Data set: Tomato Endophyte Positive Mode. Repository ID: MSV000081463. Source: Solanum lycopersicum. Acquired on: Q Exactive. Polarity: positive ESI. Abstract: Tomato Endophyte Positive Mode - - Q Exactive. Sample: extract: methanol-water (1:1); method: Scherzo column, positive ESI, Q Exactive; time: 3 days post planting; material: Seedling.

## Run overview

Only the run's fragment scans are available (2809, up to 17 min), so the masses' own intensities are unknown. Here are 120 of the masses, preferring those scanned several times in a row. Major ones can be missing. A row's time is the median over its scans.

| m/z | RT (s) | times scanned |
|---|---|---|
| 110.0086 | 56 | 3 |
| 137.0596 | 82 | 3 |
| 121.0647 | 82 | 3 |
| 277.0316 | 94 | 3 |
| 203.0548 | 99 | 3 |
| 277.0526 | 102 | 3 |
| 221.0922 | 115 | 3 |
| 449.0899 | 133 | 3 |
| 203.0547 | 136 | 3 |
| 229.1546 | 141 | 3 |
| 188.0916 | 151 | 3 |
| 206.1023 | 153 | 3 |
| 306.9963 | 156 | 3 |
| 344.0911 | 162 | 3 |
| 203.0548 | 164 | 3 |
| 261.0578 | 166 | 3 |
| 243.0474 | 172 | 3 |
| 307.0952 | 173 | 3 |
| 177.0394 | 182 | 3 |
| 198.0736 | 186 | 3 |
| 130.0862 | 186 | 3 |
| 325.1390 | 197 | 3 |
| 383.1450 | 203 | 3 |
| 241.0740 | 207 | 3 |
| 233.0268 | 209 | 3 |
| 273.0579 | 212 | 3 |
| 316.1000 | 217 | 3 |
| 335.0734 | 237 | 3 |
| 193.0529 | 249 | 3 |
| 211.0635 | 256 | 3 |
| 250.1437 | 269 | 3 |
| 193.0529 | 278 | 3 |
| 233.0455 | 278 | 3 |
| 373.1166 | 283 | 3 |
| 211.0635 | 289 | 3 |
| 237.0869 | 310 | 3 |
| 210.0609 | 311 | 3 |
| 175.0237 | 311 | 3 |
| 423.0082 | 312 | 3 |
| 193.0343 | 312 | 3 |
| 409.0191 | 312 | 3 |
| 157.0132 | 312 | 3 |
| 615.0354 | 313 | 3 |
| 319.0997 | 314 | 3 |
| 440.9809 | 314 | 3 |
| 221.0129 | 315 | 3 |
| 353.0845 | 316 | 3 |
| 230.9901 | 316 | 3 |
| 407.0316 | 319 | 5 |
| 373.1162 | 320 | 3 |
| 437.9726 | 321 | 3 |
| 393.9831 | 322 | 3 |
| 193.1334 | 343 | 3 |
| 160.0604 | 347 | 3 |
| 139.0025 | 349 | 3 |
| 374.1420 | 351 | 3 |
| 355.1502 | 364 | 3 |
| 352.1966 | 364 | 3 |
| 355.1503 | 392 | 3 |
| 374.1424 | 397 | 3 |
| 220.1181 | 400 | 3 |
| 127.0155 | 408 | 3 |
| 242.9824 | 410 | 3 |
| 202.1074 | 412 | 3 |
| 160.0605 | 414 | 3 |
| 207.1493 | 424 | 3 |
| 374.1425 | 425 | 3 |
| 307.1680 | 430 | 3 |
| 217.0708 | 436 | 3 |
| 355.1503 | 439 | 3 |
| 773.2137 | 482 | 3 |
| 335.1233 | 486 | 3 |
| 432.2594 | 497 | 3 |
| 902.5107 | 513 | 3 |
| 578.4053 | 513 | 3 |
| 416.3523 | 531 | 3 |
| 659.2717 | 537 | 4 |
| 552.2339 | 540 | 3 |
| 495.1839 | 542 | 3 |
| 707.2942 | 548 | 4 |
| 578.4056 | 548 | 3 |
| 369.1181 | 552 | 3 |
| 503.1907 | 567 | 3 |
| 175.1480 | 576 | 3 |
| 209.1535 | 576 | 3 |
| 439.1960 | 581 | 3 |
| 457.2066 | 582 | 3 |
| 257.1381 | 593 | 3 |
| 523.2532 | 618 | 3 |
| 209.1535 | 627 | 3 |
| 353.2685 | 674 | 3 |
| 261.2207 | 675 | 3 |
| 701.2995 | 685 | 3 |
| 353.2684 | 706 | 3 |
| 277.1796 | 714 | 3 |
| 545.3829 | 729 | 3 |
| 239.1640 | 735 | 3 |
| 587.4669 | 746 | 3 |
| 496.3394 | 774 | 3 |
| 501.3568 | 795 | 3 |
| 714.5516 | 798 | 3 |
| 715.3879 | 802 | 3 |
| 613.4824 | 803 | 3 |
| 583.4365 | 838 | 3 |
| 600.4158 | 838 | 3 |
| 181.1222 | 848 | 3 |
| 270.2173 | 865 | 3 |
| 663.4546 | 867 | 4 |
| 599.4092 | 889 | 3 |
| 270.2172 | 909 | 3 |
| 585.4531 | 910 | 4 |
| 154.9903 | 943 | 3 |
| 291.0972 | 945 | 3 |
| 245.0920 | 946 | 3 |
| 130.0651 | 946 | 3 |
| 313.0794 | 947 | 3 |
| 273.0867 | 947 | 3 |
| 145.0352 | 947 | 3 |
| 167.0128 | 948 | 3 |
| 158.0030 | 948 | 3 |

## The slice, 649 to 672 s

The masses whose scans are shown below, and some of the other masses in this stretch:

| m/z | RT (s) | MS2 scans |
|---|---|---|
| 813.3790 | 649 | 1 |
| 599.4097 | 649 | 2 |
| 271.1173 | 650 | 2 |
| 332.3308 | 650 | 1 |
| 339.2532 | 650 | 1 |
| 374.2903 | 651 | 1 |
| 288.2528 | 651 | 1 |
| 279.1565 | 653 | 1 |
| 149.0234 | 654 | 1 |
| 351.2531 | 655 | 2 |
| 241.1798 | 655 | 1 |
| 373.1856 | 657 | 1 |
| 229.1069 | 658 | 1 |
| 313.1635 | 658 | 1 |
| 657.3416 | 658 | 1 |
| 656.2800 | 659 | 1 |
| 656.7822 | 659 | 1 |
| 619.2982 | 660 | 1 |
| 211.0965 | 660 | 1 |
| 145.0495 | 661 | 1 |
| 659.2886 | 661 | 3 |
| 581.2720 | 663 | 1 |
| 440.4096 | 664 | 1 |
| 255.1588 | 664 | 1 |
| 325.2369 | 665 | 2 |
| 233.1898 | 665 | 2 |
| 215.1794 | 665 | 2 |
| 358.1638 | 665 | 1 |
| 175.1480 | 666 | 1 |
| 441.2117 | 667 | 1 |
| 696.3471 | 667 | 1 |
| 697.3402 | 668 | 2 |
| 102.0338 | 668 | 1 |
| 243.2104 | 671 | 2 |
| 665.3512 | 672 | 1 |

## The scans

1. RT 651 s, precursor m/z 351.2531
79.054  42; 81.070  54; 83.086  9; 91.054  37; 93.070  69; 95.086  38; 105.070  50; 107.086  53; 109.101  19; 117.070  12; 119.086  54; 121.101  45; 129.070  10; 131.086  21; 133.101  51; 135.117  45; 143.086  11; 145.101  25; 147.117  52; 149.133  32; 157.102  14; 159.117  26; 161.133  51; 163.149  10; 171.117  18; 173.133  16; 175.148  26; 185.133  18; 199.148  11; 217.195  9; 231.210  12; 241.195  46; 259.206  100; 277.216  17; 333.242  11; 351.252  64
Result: Tentatively the lipid MG 18:4 (C21H34O4, [M+H]+). (p = 0.69).
Peak formulas, by exact mass:
351.252: precursor
333.242: C21H33O3+ (loss of H2O)
277.216: C18H29O2+ (loss of C3H6O2)
259.206: C18H27O+ (loss of C3H8O3)
241.195: C18H25+
231.210: C17H27+ (loss of C4H8O4)
217.195: C16H25+ (loss of C5H10O4)
185.133: C14H17+
175.148: C13H19+ (loss of C8H16O4)
173.133: C13H17+ (loss of C8H18O4)
171.117: C13H15+
163.149: C12H19+ (loss of C9H16O4)
161.133: C12H17+ (loss of C9H18O4)
159.117: C12H15+ (loss of C9H20O4)
157.102: C12H13+
149.133: C11H17+
147.117: C11H15+
145.101: C11H13+
143.086: C11H11+
135.117: C10H15+
133.101: C10H13+
131.086: C10H11+
129.070: C10H9+
121.101: C9H13+
119.086: C9H11+
117.070: C9H9+
109.101: C8H13+
107.086: C8H11+
105.070: C8H9+
95.086: C7H11+
93.070: C7H9+
91.054: C7H7+
83.086: C6H11+
81.070: C6H9+
79.054: C6H7+

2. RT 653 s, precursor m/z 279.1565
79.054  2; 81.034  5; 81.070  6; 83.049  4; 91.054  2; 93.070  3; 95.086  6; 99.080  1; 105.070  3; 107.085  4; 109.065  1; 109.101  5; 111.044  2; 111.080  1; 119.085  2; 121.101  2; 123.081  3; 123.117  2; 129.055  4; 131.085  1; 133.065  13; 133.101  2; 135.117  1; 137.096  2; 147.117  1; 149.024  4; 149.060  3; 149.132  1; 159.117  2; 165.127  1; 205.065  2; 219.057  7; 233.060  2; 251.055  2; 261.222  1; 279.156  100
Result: Tentative composition C14H24NaO4+. A better scan would help confirm this. (p = 0.75).
Peak formulas, by exact mass:
279.156: precursor
165.127: C11H17O+ (loss of C3H7NaO3)
159.117: C12H15+
149.132: C11H17+ (loss of C3H7NaO4)
149.060: C9H9O2+
147.117: C11H15+
137.096: C9H13O+ (loss of C5H11NaO3)
135.117: C10H15+ (loss of C4H9NaO4)
133.101: C10H13+
133.065: C9H9O+
131.085: C10H11+
129.055: C6H9O3+ (loss of C8H15NaO)
123.117: C9H15+ (loss of C5H9NaO4)
123.081: C8H11O+ (loss of C6H13NaO3)
121.101: C9H13+ (loss of C5H11NaO4)
119.085: C9H11+
111.080: C7H11O+ (loss of C7H13NaO3)
111.044: C6H7O2+ (loss of C8H17NaO2)
109.101: C8H13+ (loss of C6H11NaO4)
109.065: C7H9O+ (loss of C7H15NaO3)
107.085: C8H11+ (loss of C6H13NaO4)
105.070: C8H9+
99.080: C6H11O+ (loss of C8H13NaO3)
95.086: C7H11+ (loss of C7H13NaO4)
93.070: C7H9+ (loss of C7H15NaO4)
91.054: C7H7+
83.049: C5H7O+ (loss of C9H17NaO3)
81.070: C6H9+ (loss of C8H15NaO4)
81.034: C5H5O+ (loss of C9H19NaO3)
79.054: C6H7+

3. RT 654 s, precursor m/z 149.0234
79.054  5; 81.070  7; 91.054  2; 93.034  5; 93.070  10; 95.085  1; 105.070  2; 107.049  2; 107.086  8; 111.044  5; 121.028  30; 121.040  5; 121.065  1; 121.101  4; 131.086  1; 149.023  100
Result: Composition C8H5O3+; not identified further.

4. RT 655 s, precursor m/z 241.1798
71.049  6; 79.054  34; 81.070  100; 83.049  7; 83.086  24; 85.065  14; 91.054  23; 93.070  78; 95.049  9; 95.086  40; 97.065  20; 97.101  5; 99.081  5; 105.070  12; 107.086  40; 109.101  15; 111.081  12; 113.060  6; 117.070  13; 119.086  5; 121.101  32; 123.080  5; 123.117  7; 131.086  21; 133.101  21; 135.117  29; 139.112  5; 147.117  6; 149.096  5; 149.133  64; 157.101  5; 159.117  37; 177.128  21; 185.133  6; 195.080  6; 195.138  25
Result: Tentatively the lipid FA 12:2;O ethyl ester (C14H24O3, [M+H]+). (p = 0.58).
Peak formulas, by exact mass:
195.138: C12H19O2+ (loss of C2H6O)
177.128: C12H17O+
159.117: C12H15+
157.101: C12H13+
149.133: C11H17+ (loss of C3H8O3)
147.117: C11H15+
139.112: C9H15O+ (loss of C5H10O2)
135.117: C10H15+ (loss of C4H10O3)
131.086: C10H11+
123.117: C9H15+ (loss of C5H10O3)
123.080: C8H11O+ (loss of C6H14O2)
121.101: C9H13+ (loss of C5H12O3)
119.086: C9H11+
117.070: C9H9+
113.060: C6H9O2+ (loss of C8H16O)
111.081: C7H11O+ (loss of C7H14O2)
109.101: C8H13+ (loss of C6H12O3)
107.086: C8H11+ (loss of C6H14O3)
105.070: C8H9+
99.081: C6H11O+ (loss of C8H14O2)
97.101: C7H13+ (loss of C7H12O3)
97.065: C6H9O+ (loss of C8H16O2)
95.086: C7H11+ (loss of C7H14O3)
95.049: C6H7O+ (loss of C8H18O2)
93.070: C7H9+ (loss of C7H16O3)
91.054: C7H7+
85.065: C5H9O+ (loss of C9H16O2)
83.086: C6H11+ (loss of C8H14O3)
83.049: C5H7O+ (loss of C9H18O2)
81.070: C6H9+ (loss of C8H16O3)
79.054: C6H7+ (loss of C8H18O3)
71.049: C4H7O+ (loss of C10H18O2)

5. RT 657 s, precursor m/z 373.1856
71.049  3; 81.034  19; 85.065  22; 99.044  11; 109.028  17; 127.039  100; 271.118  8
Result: Composition C18H29O8+; not identified further. (p = 0.99).
Peak formulas, by exact mass:
271.118: C13H19O6+ (loss of C5H10O2)
127.039: C6H7O3+
109.028: C6H5O2+
99.044: C5H7O2+
85.065: C5H9O+
81.034: C5H5O+

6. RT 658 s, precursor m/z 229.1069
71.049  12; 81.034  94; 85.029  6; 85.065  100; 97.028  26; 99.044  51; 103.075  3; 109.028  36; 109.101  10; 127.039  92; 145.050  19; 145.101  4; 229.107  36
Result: Composition C11H17O5+; not identified further. (p = 1.00).
Peak formulas, by exact mass:
229.107: precursor
145.050: C6H9O4+ (loss of C5H8O)
127.039: C6H7O3+ (loss of C5H10O2)
109.101: C8H13+ (loss of C3H4O5)
109.028: C6H5O2+ (loss of C5H12O3)
99.044: C5H7O2+ (loss of C6H10O3)
97.028: C5H5O2+ (loss of C6H12O3)
85.065: C5H9O+ (loss of C6H8O4)
85.029: C4H5O2+ (loss of C7H12O3)
81.034: C5H5O+ (loss of C6H12O4)
71.049: C4H7O+ (loss of C7H10O4)

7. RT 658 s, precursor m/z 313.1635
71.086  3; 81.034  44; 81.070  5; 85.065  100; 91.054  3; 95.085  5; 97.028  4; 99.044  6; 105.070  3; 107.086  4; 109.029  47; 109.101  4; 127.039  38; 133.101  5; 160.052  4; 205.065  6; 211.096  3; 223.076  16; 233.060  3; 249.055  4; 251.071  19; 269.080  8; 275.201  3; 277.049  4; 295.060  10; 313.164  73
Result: Tentative composition C16H25O6+. (p = 0.74).
Peak formulas, by exact mass:
313.164: precursor
133.101: C10H13+ (loss of C6H12O6)
127.039: C6H7O3+ (loss of C10H18O3)
109.029: C6H5O2+
99.044: C5H7O2+
95.085: C7H11+
85.065: C5H9O+
81.070: C6H9+
81.034: C5H5O+

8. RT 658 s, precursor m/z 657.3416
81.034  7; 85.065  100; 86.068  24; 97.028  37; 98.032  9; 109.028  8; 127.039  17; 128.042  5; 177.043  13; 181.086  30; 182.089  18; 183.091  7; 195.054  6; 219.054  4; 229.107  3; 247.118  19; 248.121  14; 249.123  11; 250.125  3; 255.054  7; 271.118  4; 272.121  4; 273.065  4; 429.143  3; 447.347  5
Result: By mass alone: 127.039 C6H7O3+, 109.028 C6H5O2+, 97.028 C5H5O2+, 85.065 C5H9O+, 81.034 C5H5O+.

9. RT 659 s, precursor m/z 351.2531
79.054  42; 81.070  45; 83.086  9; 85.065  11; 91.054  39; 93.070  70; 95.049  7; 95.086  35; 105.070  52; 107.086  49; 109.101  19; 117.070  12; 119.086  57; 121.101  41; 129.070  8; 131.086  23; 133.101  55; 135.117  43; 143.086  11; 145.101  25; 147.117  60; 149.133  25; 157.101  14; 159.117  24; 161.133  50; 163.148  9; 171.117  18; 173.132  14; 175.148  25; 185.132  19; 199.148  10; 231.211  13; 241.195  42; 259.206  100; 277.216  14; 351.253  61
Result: Probably MG 18:4, C21H34O4, as [M+H]+. (p = 0.70).
Peak formulas, by exact mass:
351.253: precursor
277.216: C18H29O2+ (loss of C3H6O2)
259.206: C18H27O+ (loss of C3H8O3)
241.195: C18H25+
231.211: C17H27+ (loss of C4H8O4)
185.132: C14H17+
175.148: C13H19+ (loss of C8H16O4)
173.132: C13H17+ (loss of C8H18O4)
171.117: C13H15+
163.148: C12H19+ (loss of C9H16O4)
161.133: C12H17+ (loss of C9H18O4)
159.117: C12H15+ (loss of C9H20O4)
157.101: C12H13+
149.133: C11H17+
147.117: C11H15+
145.101: C11H13+
143.086: C11H11+
135.117: C10H15+
133.101: C10H13+
131.086: C10H11+
129.070: C10H9+
121.101: C9H13+
119.086: C9H11+
117.070: C9H9+
109.101: C8H13+
107.086: C8H11+
105.070: C8H9+
95.086: C7H11+
95.049: C6H7O+
93.070: C7H9+
91.054: C7H7+
85.065: C5H9O+
83.086: C6H11+
81.070: C6H9+
79.054: C6H7+

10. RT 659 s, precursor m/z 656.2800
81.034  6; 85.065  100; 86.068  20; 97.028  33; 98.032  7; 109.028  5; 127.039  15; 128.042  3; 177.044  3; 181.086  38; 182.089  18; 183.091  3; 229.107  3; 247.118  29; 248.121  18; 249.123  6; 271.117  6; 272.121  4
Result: By mass alone: 127.039 C6H7O3+, 109.028 C6H5O2+, 97.028 C5H5O2+, 85.065 C5H9O+, 81.034 C5H5O+.

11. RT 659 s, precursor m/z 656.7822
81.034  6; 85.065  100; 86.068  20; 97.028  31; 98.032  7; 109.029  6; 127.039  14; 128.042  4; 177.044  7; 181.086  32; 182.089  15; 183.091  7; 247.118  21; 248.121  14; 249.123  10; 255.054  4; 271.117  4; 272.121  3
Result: By mass alone: 127.039 C6H7O3+, 109.029 C6H5O2+, 97.028 C5H5O2+, 85.065 C5H9O+, 81.034 C5H5O+.

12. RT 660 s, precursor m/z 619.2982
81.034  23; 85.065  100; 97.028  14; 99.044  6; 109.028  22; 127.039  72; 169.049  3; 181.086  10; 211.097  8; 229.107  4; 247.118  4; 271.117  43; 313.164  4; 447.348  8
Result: Composition C29H47O14+; not identified further. (p = 0.99).
Peak formulas, by exact mass:
271.117: C13H19O6+
247.118: C11H19O6+
229.107: C11H17O5+
211.097: C11H15O4+
181.086: C10H13O3+
127.039: C6H7O3+
109.028: C6H5O2+
99.044: C5H7O2+
97.028: C5H5O2+
85.065: C5H9O+
81.034: C5H5O+

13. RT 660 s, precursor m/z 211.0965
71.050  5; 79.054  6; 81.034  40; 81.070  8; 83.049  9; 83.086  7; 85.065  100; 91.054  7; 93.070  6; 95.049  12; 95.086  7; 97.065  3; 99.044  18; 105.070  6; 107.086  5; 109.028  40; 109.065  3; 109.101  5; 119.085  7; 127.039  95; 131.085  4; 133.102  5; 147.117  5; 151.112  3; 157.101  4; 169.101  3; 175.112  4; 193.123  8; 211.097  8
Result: Composition C11H15O4+; not identified further. (p = 1.00).
Peak formulas, by exact mass:
211.097: precursor
133.102: C10H13+ (loss of CH2O4)
127.039: C6H7O3+ (loss of C5H8O)
119.085: C9H11+ (loss of C2H4O4)
109.101: C8H13+ (loss of C3H2O4)
109.028: C6H5O2+ (loss of C5H10O2)
107.086: C8H11+ (loss of C3H4O4)
105.070: C8H9+ (loss of C3H6O4)
99.044: C5H7O2+ (loss of C6H8O2)
95.086: C7H11+ (loss of C4H4O4)
95.049: C6H7O+ (loss of C5H8O3)
93.070: C7H9+ (loss of C4H6O4)
91.054: C7H7+ (loss of C4H8O4)
85.065: C5H9O+ (loss of C6H6O3)
83.086: C6H11+ (loss of C5H4O4)
83.049: C5H7O+ (loss of C6H8O3)
81.070: C6H9+ (loss of C5H6O4)
81.034: C5H5O+ (loss of C6H10O3)
79.054: C6H7+ (loss of C5H8O4)
71.050: C4H7O+ (loss of C7H8O3)

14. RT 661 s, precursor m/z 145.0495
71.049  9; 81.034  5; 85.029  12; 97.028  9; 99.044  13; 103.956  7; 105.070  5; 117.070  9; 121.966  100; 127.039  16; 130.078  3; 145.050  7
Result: Composition C6H9O4+; not identified further. Some main peaks are unassigned, so the spectrum may be mixed.

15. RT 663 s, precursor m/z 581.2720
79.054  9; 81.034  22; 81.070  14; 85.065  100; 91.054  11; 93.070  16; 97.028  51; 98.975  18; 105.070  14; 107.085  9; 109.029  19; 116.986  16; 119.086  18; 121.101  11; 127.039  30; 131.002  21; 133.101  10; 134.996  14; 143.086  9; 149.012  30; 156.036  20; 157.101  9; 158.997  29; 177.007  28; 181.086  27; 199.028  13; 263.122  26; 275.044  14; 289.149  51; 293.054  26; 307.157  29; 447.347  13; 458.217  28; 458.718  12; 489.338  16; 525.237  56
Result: By mass alone: 157.101 C12H13+, 143.086 C11H11+, 133.101 C10H13+, 127.039 C6H7O3+, 121.101 C9H13+, 119.086 C9H11+, 109.029 C6H5O2+, 107.085 C8H11+, 105.070 C8H9+, 97.028 C5H5O2+, 93.070 C7H9+, 91.054 C7H7+, 85.065 C5H9O+, 81.070 C6H9+, 81.034 C5H5O+, 79.054 C6H7+.

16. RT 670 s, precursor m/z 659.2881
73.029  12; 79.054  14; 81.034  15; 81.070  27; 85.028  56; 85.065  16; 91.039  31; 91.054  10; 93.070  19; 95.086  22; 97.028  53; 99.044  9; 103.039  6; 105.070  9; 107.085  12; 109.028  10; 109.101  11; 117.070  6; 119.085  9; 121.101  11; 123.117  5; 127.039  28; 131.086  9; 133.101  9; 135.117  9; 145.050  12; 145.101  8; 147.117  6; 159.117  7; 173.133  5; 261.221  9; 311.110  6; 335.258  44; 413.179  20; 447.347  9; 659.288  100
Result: Likely formula C29H48O15 ([M+Na]+, ion C29H48NaO15+). (p = 0.88).
Peak formulas, by exact mass:
659.288: precursor
335.258: C21H35O3+
311.110: C13H20NaO7+
261.221: C18H29O+
173.133: C13H17+
159.117: C12H15+
147.117: C11H15+
145.101: C11H13+
145.050: C6H9O4+
135.117: C10H15+
133.101: C10H13+
131.086: C10H11+
127.039: C6H7O3+
123.117: C9H15+
121.101: C9H13+
119.085: C9H11+
117.070: C9H9+
109.101: C8H13+
109.028: C6H5O2+
107.085: C8H11+
105.070: C8H9+
103.039: C4H7O3+
99.044: C5H7O2+
97.028: C5H5O2+
95.086: C7H11+
93.070: C7H9+
91.054: C7H7+
91.039: C3H7O3+
85.065: C5H9O+
85.028: C4H5O2+
81.070: C6H9+
81.034: C5H5O+
79.054: C6H7+
73.029: C3H5O2+

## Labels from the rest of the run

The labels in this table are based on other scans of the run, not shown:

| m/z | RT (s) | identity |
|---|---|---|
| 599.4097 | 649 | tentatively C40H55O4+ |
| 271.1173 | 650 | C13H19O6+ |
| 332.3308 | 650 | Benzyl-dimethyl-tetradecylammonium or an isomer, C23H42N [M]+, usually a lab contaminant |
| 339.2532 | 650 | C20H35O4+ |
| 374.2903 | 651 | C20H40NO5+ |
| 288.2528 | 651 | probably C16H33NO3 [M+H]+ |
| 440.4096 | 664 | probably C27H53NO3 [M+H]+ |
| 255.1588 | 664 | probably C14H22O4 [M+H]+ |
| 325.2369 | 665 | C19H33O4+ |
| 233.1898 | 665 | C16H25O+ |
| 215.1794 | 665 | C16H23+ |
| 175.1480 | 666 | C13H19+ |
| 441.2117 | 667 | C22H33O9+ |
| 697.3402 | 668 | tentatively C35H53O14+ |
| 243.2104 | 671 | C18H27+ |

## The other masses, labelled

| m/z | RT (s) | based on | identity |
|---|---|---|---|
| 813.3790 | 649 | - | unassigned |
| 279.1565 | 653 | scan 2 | tentatively C14H24NaO4+ |
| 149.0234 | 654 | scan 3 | probably C8H5O3+ |
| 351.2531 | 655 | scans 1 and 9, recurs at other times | likely MG 18:4, C21H34O4 [M+H]+ (perhaps background, or a peak's tail) |
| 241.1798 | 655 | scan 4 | tentatively FA 12:2;O ethyl ester, C14H24O3 [M+H]+ |
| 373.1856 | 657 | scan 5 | C18H29O8+ |
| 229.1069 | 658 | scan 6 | C11H17O5+ |
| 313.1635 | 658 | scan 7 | tentatively C16H25O6+ |
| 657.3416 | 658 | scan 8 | unassigned |
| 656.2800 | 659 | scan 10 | unassigned |
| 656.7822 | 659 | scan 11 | unassigned |
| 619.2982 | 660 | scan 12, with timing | probably [M+H-H2O]+ of the molecule that gives 659.2886 (C29H48O15) |
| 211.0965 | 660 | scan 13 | C11H15O4+ |
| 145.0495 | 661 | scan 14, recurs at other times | probably C6H9O4+ (the spectrum may be mixed) (perhaps background, or a peak's tail) |
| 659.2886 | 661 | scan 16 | probably C29H48O15 [M+Na]+ |
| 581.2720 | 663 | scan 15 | unassigned |
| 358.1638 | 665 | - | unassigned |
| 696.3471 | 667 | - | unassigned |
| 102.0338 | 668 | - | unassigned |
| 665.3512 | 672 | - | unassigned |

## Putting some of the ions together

- At 661 s, 2 masses probably come from one molecule, C29H48O15: 659.2886 [M+Na]+ and 619.2982 [M+H-H2O]+.